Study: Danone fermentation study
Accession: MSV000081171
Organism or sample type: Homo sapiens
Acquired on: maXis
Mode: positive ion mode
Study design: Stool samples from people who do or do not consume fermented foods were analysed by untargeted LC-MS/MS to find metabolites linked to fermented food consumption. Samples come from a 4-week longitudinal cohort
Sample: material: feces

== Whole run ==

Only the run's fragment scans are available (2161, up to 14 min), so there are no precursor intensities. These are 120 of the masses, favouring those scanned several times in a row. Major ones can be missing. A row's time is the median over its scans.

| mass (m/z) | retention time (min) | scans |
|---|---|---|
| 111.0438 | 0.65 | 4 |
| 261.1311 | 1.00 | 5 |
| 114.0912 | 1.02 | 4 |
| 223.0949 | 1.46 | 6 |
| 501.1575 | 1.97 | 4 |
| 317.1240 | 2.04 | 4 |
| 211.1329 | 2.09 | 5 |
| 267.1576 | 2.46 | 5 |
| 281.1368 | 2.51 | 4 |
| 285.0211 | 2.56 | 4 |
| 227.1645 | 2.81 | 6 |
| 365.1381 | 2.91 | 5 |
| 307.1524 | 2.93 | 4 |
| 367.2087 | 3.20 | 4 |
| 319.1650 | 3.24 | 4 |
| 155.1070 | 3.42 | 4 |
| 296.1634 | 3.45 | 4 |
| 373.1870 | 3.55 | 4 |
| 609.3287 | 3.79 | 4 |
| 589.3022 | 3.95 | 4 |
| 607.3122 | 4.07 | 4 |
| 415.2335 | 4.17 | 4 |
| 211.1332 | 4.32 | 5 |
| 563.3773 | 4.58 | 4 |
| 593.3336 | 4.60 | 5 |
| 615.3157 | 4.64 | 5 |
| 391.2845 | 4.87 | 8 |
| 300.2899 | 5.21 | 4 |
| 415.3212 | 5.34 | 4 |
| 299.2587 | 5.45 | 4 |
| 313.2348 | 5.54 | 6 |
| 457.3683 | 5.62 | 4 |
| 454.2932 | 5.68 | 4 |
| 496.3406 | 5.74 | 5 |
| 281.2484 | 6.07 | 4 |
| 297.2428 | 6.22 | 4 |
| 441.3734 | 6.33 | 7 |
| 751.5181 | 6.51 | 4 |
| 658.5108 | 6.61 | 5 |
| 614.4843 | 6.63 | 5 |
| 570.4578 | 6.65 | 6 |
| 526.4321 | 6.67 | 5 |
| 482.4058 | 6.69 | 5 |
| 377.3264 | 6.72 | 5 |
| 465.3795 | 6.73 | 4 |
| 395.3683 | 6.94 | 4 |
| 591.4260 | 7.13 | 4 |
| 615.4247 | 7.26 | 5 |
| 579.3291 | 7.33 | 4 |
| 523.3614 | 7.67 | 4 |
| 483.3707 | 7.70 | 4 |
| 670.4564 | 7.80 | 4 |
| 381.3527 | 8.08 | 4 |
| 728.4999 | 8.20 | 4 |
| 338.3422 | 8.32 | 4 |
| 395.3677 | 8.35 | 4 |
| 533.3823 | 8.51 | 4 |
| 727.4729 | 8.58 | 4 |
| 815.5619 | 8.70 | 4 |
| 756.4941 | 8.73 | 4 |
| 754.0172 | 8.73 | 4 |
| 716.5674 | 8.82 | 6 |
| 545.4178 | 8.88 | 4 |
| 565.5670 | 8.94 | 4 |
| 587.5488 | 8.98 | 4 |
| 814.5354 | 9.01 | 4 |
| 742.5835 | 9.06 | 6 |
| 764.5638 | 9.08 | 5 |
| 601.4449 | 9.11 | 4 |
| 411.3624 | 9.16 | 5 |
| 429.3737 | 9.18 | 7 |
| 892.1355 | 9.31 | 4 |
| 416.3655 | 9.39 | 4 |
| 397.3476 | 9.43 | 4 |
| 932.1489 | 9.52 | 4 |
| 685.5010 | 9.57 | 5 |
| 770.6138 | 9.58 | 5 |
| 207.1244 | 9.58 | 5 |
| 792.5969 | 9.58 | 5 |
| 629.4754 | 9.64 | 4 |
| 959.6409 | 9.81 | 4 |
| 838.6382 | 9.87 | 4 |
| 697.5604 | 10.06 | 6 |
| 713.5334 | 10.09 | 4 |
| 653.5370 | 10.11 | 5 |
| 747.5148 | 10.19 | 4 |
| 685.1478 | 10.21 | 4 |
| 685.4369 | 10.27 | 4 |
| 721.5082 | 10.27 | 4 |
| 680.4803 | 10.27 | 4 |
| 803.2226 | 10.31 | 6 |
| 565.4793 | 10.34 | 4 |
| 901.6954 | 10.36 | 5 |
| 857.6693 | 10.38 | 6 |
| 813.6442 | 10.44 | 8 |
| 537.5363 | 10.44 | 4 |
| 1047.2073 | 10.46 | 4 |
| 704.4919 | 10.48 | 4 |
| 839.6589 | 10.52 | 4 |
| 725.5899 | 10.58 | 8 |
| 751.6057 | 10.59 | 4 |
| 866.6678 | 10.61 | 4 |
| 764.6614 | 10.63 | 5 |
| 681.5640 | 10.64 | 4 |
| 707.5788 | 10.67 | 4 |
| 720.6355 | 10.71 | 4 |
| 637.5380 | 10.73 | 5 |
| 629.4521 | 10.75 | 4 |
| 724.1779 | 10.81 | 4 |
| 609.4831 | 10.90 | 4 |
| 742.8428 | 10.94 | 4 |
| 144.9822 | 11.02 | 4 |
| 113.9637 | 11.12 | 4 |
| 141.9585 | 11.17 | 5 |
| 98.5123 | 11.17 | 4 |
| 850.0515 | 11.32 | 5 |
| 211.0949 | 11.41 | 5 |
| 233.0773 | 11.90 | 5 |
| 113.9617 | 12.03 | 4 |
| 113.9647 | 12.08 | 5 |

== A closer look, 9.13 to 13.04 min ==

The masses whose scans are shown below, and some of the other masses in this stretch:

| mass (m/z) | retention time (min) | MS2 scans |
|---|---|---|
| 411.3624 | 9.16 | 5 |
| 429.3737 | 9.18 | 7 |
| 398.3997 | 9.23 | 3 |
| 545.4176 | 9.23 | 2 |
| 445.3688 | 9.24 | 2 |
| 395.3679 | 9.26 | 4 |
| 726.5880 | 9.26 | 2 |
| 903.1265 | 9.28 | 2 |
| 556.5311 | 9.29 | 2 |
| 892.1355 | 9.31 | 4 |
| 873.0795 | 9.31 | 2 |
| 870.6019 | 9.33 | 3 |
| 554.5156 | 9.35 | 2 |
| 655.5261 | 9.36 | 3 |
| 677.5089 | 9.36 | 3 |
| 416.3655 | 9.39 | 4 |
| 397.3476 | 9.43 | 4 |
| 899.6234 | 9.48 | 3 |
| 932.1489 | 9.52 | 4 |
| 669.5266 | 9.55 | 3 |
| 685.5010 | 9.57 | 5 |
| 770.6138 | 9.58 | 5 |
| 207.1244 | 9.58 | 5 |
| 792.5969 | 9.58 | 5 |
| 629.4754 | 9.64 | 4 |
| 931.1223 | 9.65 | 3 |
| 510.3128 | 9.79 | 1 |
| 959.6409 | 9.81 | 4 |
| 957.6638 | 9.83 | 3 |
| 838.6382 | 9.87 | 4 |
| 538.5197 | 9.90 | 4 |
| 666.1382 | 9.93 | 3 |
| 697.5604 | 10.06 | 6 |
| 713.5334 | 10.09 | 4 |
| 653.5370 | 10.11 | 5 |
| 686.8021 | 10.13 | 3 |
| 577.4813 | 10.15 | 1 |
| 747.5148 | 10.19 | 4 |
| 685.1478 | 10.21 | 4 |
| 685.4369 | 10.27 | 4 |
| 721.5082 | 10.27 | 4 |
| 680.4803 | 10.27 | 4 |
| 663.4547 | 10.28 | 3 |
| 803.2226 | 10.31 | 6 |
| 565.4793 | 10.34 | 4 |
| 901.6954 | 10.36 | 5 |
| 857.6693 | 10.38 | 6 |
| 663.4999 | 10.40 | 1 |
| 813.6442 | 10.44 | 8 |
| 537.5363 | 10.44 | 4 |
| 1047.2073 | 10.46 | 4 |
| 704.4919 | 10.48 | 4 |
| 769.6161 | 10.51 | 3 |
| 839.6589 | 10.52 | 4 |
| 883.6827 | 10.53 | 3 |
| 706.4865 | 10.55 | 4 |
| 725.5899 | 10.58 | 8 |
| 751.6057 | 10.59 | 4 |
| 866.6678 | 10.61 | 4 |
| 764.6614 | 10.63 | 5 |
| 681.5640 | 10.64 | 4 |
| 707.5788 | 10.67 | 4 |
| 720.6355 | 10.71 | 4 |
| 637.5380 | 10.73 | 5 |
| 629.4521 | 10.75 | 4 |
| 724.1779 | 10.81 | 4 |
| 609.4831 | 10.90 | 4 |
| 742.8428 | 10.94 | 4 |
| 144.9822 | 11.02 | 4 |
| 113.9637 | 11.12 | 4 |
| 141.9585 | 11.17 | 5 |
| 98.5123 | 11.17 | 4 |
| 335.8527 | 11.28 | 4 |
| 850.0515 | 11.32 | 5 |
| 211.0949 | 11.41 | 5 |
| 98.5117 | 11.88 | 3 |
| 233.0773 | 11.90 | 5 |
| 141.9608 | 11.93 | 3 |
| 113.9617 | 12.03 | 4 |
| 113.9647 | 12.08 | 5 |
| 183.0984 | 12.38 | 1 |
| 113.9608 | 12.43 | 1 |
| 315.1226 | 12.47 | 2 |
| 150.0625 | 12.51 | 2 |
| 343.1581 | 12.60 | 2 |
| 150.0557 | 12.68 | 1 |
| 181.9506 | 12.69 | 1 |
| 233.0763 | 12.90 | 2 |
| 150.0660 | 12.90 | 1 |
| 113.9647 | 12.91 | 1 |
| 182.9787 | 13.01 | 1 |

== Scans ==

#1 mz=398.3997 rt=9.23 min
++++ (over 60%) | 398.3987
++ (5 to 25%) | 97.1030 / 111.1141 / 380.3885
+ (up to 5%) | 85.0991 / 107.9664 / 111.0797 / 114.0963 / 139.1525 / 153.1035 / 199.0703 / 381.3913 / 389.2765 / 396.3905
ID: Composition C25H52NO2+; not identified further.

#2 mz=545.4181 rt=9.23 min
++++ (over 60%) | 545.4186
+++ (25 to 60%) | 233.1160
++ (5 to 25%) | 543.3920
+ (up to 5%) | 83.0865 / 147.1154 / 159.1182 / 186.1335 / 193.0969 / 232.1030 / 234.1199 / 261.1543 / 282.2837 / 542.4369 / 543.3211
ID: Tentative composition C34H57O5+. This scan alone may not settle the call.

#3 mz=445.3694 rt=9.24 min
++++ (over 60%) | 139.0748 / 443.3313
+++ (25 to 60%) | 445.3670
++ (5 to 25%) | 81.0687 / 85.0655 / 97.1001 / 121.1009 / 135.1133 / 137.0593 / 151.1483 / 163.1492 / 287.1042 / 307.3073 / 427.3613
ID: Tentative composition C29H49O3+. This scan alone may not settle the call.

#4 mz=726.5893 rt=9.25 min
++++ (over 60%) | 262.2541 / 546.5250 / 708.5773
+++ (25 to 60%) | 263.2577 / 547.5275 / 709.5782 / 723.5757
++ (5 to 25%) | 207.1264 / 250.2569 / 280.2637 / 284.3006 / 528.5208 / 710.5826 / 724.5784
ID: Tentatively the lipid HexCer 36:2;O2 (C42H79NO8, [M+H]+). Confidence 0.63.
Peaks: 262.2541: C18H32N+; 280.2637: C18H34NO+; 546.5250: C36H68NO2+ (loss of C6H12O6); 708.5773: C42H78NO7+ (loss of H2O)

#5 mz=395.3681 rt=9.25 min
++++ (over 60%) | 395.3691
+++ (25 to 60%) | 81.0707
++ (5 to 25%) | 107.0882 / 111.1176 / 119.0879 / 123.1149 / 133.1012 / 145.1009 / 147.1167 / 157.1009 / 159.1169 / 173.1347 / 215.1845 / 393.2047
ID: Tentative composition C29H47+.

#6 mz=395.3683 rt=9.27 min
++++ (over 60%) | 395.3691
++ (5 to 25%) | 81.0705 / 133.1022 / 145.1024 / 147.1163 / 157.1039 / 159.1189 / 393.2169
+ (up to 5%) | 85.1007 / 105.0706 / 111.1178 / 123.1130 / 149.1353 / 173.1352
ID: Tentative composition C29H47+. Confidence 0.90. Likely class: Steroids and steroid derivatives. This scan alone may not settle the call.
Peaks: 81.0705: C6H9+; 85.1007: C6H13+; 105.0706: C8H9+; 111.1178: C8H15+; 133.1022: C10H13+; 145.1024: C11H13+; 147.1163: C11H15+; 395.3691: C29H47+ precursor

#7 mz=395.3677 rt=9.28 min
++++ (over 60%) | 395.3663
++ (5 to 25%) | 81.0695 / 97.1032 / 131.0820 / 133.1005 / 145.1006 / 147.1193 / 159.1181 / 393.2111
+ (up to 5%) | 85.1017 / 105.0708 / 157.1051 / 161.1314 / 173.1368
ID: Tentative composition C29H47+.

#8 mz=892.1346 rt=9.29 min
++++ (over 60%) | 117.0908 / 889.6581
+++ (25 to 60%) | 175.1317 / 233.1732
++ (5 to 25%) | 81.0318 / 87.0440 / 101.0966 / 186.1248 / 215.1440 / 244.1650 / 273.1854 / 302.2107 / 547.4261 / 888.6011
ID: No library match. No formula scored well. By mass alone: 101.0966 C6H13O+, 87.0440 C4H7O2+.

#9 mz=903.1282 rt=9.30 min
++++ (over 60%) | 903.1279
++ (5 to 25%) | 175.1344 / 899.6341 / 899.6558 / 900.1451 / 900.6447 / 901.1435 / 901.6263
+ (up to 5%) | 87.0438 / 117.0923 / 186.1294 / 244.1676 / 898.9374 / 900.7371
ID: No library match. No formula scored well. By mass alone: 87.0438 C4H7O2+.

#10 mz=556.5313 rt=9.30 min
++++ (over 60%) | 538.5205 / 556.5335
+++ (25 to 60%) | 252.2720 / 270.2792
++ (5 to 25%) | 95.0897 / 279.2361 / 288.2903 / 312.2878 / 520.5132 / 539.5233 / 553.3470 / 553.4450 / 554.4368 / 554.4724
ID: Ion C34H70NO4+, likely [M+H]+ of C34H69NO4; structure open.

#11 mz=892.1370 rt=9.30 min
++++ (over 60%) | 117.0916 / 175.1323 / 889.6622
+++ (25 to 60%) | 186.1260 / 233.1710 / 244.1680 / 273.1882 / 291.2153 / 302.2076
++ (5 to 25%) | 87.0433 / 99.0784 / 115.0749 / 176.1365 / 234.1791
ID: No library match. No formula scored well. By mass alone: 117.0916 C6H13O2+.

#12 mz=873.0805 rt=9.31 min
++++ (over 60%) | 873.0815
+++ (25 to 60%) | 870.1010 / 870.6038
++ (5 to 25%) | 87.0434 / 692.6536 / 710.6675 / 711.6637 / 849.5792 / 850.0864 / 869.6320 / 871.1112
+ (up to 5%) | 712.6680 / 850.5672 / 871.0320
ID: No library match. No formula scored well.

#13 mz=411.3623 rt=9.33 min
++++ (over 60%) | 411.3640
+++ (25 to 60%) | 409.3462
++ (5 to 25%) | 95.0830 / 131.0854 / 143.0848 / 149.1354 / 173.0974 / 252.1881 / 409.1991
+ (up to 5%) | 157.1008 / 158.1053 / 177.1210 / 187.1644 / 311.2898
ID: Tentative composition C29H47O+.

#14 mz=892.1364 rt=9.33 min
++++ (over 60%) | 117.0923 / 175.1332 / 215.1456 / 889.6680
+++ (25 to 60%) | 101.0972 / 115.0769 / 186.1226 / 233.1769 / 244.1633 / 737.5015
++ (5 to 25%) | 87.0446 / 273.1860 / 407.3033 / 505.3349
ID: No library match. No formula scored well. By mass alone: 87.0446 C4H7O2+.

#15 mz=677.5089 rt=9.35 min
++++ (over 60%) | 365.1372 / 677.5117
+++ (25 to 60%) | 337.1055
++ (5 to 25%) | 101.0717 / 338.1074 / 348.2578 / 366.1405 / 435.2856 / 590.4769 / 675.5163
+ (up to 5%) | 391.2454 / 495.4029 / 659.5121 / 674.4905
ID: Tentative composition C37H70N2NaO7+.

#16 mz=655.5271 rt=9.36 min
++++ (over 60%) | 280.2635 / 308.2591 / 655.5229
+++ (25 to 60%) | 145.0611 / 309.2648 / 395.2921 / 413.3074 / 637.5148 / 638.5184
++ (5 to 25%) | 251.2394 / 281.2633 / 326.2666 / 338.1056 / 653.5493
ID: Ion C37H71N2O7+, likely [M+H]+ of C37H70N2O7; structure open. Confidence 0.95. Likely class: Carboxylic acids and derivatives.
Peaks: 145.0611: C5H9N2O3+; 280.2635: C18H34NO+; 308.2591: C19H34NO2+; 395.2921: C22H39N2O4+; 637.5148: C37H69N2O6+ (loss of H2O); 655.5229: C37H71N2O7+ precursor

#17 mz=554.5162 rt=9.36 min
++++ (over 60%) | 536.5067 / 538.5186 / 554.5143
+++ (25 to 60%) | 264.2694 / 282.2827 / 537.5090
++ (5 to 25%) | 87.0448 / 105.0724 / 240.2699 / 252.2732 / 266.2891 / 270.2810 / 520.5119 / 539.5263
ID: Composition C34H68NO4+; not identified further. This scan alone may not settle the call.

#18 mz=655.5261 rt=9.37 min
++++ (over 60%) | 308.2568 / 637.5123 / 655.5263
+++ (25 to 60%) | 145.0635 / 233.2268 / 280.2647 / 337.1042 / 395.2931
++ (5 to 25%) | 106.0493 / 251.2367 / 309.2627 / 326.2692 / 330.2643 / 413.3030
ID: Composition C37H71N2O7+; not identified further.

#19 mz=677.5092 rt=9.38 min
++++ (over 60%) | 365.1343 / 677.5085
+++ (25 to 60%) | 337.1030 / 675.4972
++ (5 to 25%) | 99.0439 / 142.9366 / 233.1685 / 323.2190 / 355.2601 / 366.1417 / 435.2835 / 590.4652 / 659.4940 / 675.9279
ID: Appears at about the same time as scan 16, and the two masses fit one molecule, C37H70N2O7, as [M+H]+ there and [M+Na]+ here. The ion is then C37H70N2NaO7+.

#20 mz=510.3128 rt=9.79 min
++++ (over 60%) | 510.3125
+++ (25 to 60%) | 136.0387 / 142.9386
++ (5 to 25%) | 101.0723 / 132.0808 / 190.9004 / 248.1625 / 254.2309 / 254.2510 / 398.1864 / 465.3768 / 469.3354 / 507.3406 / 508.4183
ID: Ion C33H40N3O2+, likely [M+H]+ of C33H39N3O2; structure open.

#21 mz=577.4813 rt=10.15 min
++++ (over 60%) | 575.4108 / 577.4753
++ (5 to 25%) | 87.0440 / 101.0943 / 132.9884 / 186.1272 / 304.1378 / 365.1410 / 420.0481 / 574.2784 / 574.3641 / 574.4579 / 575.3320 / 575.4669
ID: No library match. No formula scored well. By mass alone: 87.0440 C4H7O2+.

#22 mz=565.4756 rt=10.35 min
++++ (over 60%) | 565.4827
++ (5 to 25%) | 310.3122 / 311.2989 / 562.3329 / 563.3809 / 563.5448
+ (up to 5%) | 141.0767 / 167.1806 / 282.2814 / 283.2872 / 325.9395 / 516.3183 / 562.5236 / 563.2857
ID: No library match. No formula scored well. By mass alone: 141.0767 C5H9N4O+.

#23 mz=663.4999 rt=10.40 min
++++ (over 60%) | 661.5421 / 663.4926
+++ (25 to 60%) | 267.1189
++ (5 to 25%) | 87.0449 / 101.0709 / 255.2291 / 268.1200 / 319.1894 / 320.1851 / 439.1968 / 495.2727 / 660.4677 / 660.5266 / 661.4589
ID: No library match. No formula scored well. By mass alone: 101.0709 C4H9N2O+, 87.0449 C4H7O2+.

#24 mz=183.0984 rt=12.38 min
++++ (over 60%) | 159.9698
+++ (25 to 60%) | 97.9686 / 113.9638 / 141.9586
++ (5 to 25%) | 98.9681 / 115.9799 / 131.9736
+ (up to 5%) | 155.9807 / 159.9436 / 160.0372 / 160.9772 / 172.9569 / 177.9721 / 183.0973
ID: Likely inorganic or metal-containing ion. Confidence 0.80.

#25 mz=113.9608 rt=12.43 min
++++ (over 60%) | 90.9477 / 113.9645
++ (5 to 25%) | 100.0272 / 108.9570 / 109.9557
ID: Likely inorganic or metal-containing ion. This scan alone may not settle the call. Confidence 0.61.

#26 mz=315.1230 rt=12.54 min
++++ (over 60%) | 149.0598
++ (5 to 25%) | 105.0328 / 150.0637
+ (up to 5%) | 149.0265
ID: [M+H]+ of C18H18O5, probably Diethylene glycol dibenzoate, O=C(OCCOCCOC(=O)c1ccccc1)c1ccccc1. This scan alone may not settle the call. Confidence 0.83.
Peaks: 105.0328: C7H5O+ benzoyl; 149.0598: C9H9O2+ (*CCOC(=O)c1ccccc1)
Possible structures for C18H18O5 [M+H]+ (probability): Diethylene glycol dibenzoate, O=C(OCCOCCOC(=O)c1ccccc1)c1ccccc1, p=83%; something else, p=17%

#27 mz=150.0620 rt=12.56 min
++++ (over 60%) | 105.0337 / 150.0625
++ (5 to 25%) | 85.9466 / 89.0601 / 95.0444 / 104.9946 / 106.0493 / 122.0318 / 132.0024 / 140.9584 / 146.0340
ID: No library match. No formula scored well. By mass alone: 106.0493 C3H8NO3+.

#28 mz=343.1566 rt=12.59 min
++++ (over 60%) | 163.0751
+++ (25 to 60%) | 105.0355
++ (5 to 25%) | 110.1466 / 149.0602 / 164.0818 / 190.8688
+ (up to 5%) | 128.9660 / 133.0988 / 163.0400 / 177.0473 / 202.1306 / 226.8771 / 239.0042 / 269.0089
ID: Tentative composition C18H20FN4O2+. Confidence 0.57.
Peaks: 105.0355: C4H6FO2+; 149.0602: C9H9O2+ (loss of C9H11FN4); 163.0751: C10H11O2+ (loss of C8H9FN4); 164.0818: C8H10N3O+ (loss of C10H10FNO)

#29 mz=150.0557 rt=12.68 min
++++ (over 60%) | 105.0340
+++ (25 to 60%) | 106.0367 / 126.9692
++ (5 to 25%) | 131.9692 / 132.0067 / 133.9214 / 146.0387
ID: Tentative composition C8H8NO2+. This scan alone may not settle the call.

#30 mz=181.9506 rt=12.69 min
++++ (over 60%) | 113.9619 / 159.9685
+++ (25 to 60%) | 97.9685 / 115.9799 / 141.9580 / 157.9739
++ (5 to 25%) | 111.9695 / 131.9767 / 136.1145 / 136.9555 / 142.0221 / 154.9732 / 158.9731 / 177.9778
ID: Likely inorganic or metal-containing ion. Confidence 0.80.

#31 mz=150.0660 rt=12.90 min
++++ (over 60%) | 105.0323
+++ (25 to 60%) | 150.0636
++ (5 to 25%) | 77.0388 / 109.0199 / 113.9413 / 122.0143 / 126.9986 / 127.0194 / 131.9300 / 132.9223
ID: Ion C7H8N3O+, likely [M+H]+ of C7H7N3O; structure open. Confidence 0.78.
Peaks: 77.0388: C6H5+ (loss of CH3N3O); 105.0323: C5H3N3+•
Possible structures for C7H7N3O [M+H]+ (probability): 2-azido-1-cyclopenta-2,4-dien-1-ylethanone, [N-]=[N+]=NCC(=O)C1C=CC=C1, p=20%; 6-diazocyclohexa-1,3-diene-1-carboxamide, [N-]=[N+]=C1CC=CC=C1C(N)=O, p=9%; 2-(3-azidoprop-1-enyl)furan, [N-]=[N+]=NCC=Cc1ccco1, p=5%; something else, p=66%

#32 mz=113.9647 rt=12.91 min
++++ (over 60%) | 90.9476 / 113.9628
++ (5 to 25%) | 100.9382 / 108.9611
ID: Probably not a sample metabolite as such: iron adduct ion, FeC2H4NO+. Confidence 0.96.

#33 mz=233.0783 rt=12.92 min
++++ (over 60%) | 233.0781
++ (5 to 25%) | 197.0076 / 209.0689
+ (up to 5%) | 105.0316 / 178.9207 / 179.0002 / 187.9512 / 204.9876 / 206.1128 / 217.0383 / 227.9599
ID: Tentative composition C11H14NaO4+. This scan alone may not settle the call.

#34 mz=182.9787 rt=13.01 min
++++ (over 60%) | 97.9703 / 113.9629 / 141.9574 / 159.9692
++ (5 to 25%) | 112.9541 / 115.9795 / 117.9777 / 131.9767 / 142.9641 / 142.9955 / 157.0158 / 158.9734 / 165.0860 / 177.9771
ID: Likely inorganic or metal-containing ion. Confidence 0.80.

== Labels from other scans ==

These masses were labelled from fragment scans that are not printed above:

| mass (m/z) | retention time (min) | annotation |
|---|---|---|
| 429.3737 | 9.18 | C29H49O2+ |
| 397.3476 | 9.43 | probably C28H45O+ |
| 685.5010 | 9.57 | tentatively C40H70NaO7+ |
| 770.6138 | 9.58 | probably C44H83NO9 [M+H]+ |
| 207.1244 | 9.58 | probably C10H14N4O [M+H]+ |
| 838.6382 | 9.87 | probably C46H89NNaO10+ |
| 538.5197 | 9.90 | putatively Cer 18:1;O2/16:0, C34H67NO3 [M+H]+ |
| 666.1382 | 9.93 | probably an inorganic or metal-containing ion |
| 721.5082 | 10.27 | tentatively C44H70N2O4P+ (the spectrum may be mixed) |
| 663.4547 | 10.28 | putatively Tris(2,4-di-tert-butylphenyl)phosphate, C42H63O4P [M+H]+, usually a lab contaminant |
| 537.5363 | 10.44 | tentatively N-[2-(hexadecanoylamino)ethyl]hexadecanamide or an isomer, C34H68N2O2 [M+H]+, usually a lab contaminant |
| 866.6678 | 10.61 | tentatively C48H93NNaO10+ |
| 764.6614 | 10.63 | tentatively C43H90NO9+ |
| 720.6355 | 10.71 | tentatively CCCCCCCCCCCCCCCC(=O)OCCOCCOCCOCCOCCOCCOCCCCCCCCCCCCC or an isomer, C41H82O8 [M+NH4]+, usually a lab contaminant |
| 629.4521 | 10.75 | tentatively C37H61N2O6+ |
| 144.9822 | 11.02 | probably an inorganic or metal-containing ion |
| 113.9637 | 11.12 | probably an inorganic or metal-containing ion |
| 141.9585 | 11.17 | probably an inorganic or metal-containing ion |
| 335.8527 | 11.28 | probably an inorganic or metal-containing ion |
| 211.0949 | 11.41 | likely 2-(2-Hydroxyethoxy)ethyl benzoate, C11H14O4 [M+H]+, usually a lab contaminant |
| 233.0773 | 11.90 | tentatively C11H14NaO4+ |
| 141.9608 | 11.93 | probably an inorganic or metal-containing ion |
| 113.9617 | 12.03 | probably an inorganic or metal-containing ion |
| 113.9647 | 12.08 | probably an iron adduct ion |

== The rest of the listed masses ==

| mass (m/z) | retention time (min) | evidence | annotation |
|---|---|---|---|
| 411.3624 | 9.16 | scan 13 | tentatively C29H47O+ |
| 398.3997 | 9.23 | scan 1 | probably C25H52NO2+ |
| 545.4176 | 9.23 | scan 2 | tentatively C34H57O5+ |
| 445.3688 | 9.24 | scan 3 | tentatively C29H49O3+ |
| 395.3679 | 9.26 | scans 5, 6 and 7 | tentatively C29H47+ |
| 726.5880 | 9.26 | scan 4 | tentatively HexCer 36:2;O2, C42H79NO8 [M+H]+ |
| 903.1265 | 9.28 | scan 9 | unknown |
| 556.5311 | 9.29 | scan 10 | probably C34H69NO4 [M+H]+ |
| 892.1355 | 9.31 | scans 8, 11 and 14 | unknown |
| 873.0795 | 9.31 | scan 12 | unknown |
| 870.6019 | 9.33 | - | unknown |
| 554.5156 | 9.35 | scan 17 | probably C34H68NO4+ |
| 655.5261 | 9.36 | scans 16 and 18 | probably C37H70N2O7 [M+H]+ |
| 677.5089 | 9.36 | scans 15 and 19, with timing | probably [M+Na]+ of the molecule that gives 655.5261 (C37H70N2O7) |
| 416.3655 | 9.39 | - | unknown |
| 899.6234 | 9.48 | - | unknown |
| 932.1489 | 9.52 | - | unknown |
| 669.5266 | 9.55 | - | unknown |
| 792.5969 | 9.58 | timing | probably [M+Na]+ of the molecule that gives 770.6138 (C44H83NO9) |
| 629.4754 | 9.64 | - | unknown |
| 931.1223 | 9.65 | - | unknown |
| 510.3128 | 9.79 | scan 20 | probably C33H39N3O2 [M+H]+ |
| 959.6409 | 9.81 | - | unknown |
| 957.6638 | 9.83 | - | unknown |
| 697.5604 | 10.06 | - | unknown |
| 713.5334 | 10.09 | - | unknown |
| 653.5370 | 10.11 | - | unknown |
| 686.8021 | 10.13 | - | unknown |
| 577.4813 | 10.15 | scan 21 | unknown |
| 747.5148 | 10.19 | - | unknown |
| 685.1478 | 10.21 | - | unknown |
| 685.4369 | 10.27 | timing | probably [M+Na]+ of the molecule that gives 663.4547 (putatively Tris(2,4-di-tert-butylphenyl)phosphate), usually a lab contaminant |
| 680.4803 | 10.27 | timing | probably [M+NH4]+ of the molecule that gives 663.4547 (putatively Tris(2,4-di-tert-butylphenyl)phosphate), usually a lab contaminant |
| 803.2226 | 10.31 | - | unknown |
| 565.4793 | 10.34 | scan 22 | unknown |
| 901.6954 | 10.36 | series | probably an ethoxylated polymer, one of a series 44.026 Da apart in neutral mass |
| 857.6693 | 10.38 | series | probably an ethoxylated polymer, one of a series 44.026 Da apart in neutral mass |
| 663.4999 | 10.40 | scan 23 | unknown |
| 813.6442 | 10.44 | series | probably an ethoxylated polymer, one of a series 44.026 Da apart in neutral mass |
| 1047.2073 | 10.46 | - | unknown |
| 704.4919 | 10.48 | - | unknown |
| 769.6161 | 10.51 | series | probably an ethoxylated polymer, one of a series 44.026 Da apart in neutral mass |
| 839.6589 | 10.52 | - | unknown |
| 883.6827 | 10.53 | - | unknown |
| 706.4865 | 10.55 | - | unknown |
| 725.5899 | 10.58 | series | probably an ethoxylated polymer, one of a series 44.026 Da apart in neutral mass |
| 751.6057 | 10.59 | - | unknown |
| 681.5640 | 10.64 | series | probably an ethoxylated polymer, one of a series 44.026 Da apart in neutral mass |
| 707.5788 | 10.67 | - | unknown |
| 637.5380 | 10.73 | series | probably an ethoxylated polymer, one of a series 44.026 Da apart in neutral mass |
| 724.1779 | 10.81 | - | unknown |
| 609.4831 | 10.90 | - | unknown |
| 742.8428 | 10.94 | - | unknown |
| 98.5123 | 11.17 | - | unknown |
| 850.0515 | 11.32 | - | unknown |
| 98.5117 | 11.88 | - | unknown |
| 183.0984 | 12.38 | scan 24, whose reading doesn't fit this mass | unknown |
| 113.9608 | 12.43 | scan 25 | probably an inorganic or metal-containing ion |
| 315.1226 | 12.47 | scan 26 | likely Diethylene glycol dibenzoate, C18H18O5 [M+H]+, usually a lab contaminant |
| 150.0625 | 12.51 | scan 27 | unknown |
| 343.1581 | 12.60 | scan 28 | tentatively C18H20FN4O2+ |
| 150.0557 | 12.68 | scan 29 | tentatively C8H8NO2+ |
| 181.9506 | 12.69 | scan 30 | probably an inorganic or metal-containing ion |
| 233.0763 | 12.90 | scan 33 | tentatively C11H14NaO4+ |
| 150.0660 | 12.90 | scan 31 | probably C7H7N3O [M+H]+ |
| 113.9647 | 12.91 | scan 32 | probably an iron adduct ion |
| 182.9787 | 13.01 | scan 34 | probably an inorganic or metal-containing ion |

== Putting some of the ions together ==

- At 9.36 min, 2 masses probably come from one molecule, C37H70N2O7: 655.5261 [M+H]+ and 677.5089 [M+Na]+.
- At 9.58 min, 2 masses probably come from one molecule, C44H83NO9: 770.6138 [M+H]+ and 792.5969 [M+Na]+.
- At 10.28 min, 3 masses probably come from one molecule, putatively Tris(2,4-di-tert-butylphenyl)phosphate (C42H63O4P), usually a lab contaminant: 663.4547 [M+H]+, 685.4369 [M+Na]+ and 680.4803 [M+NH4]+.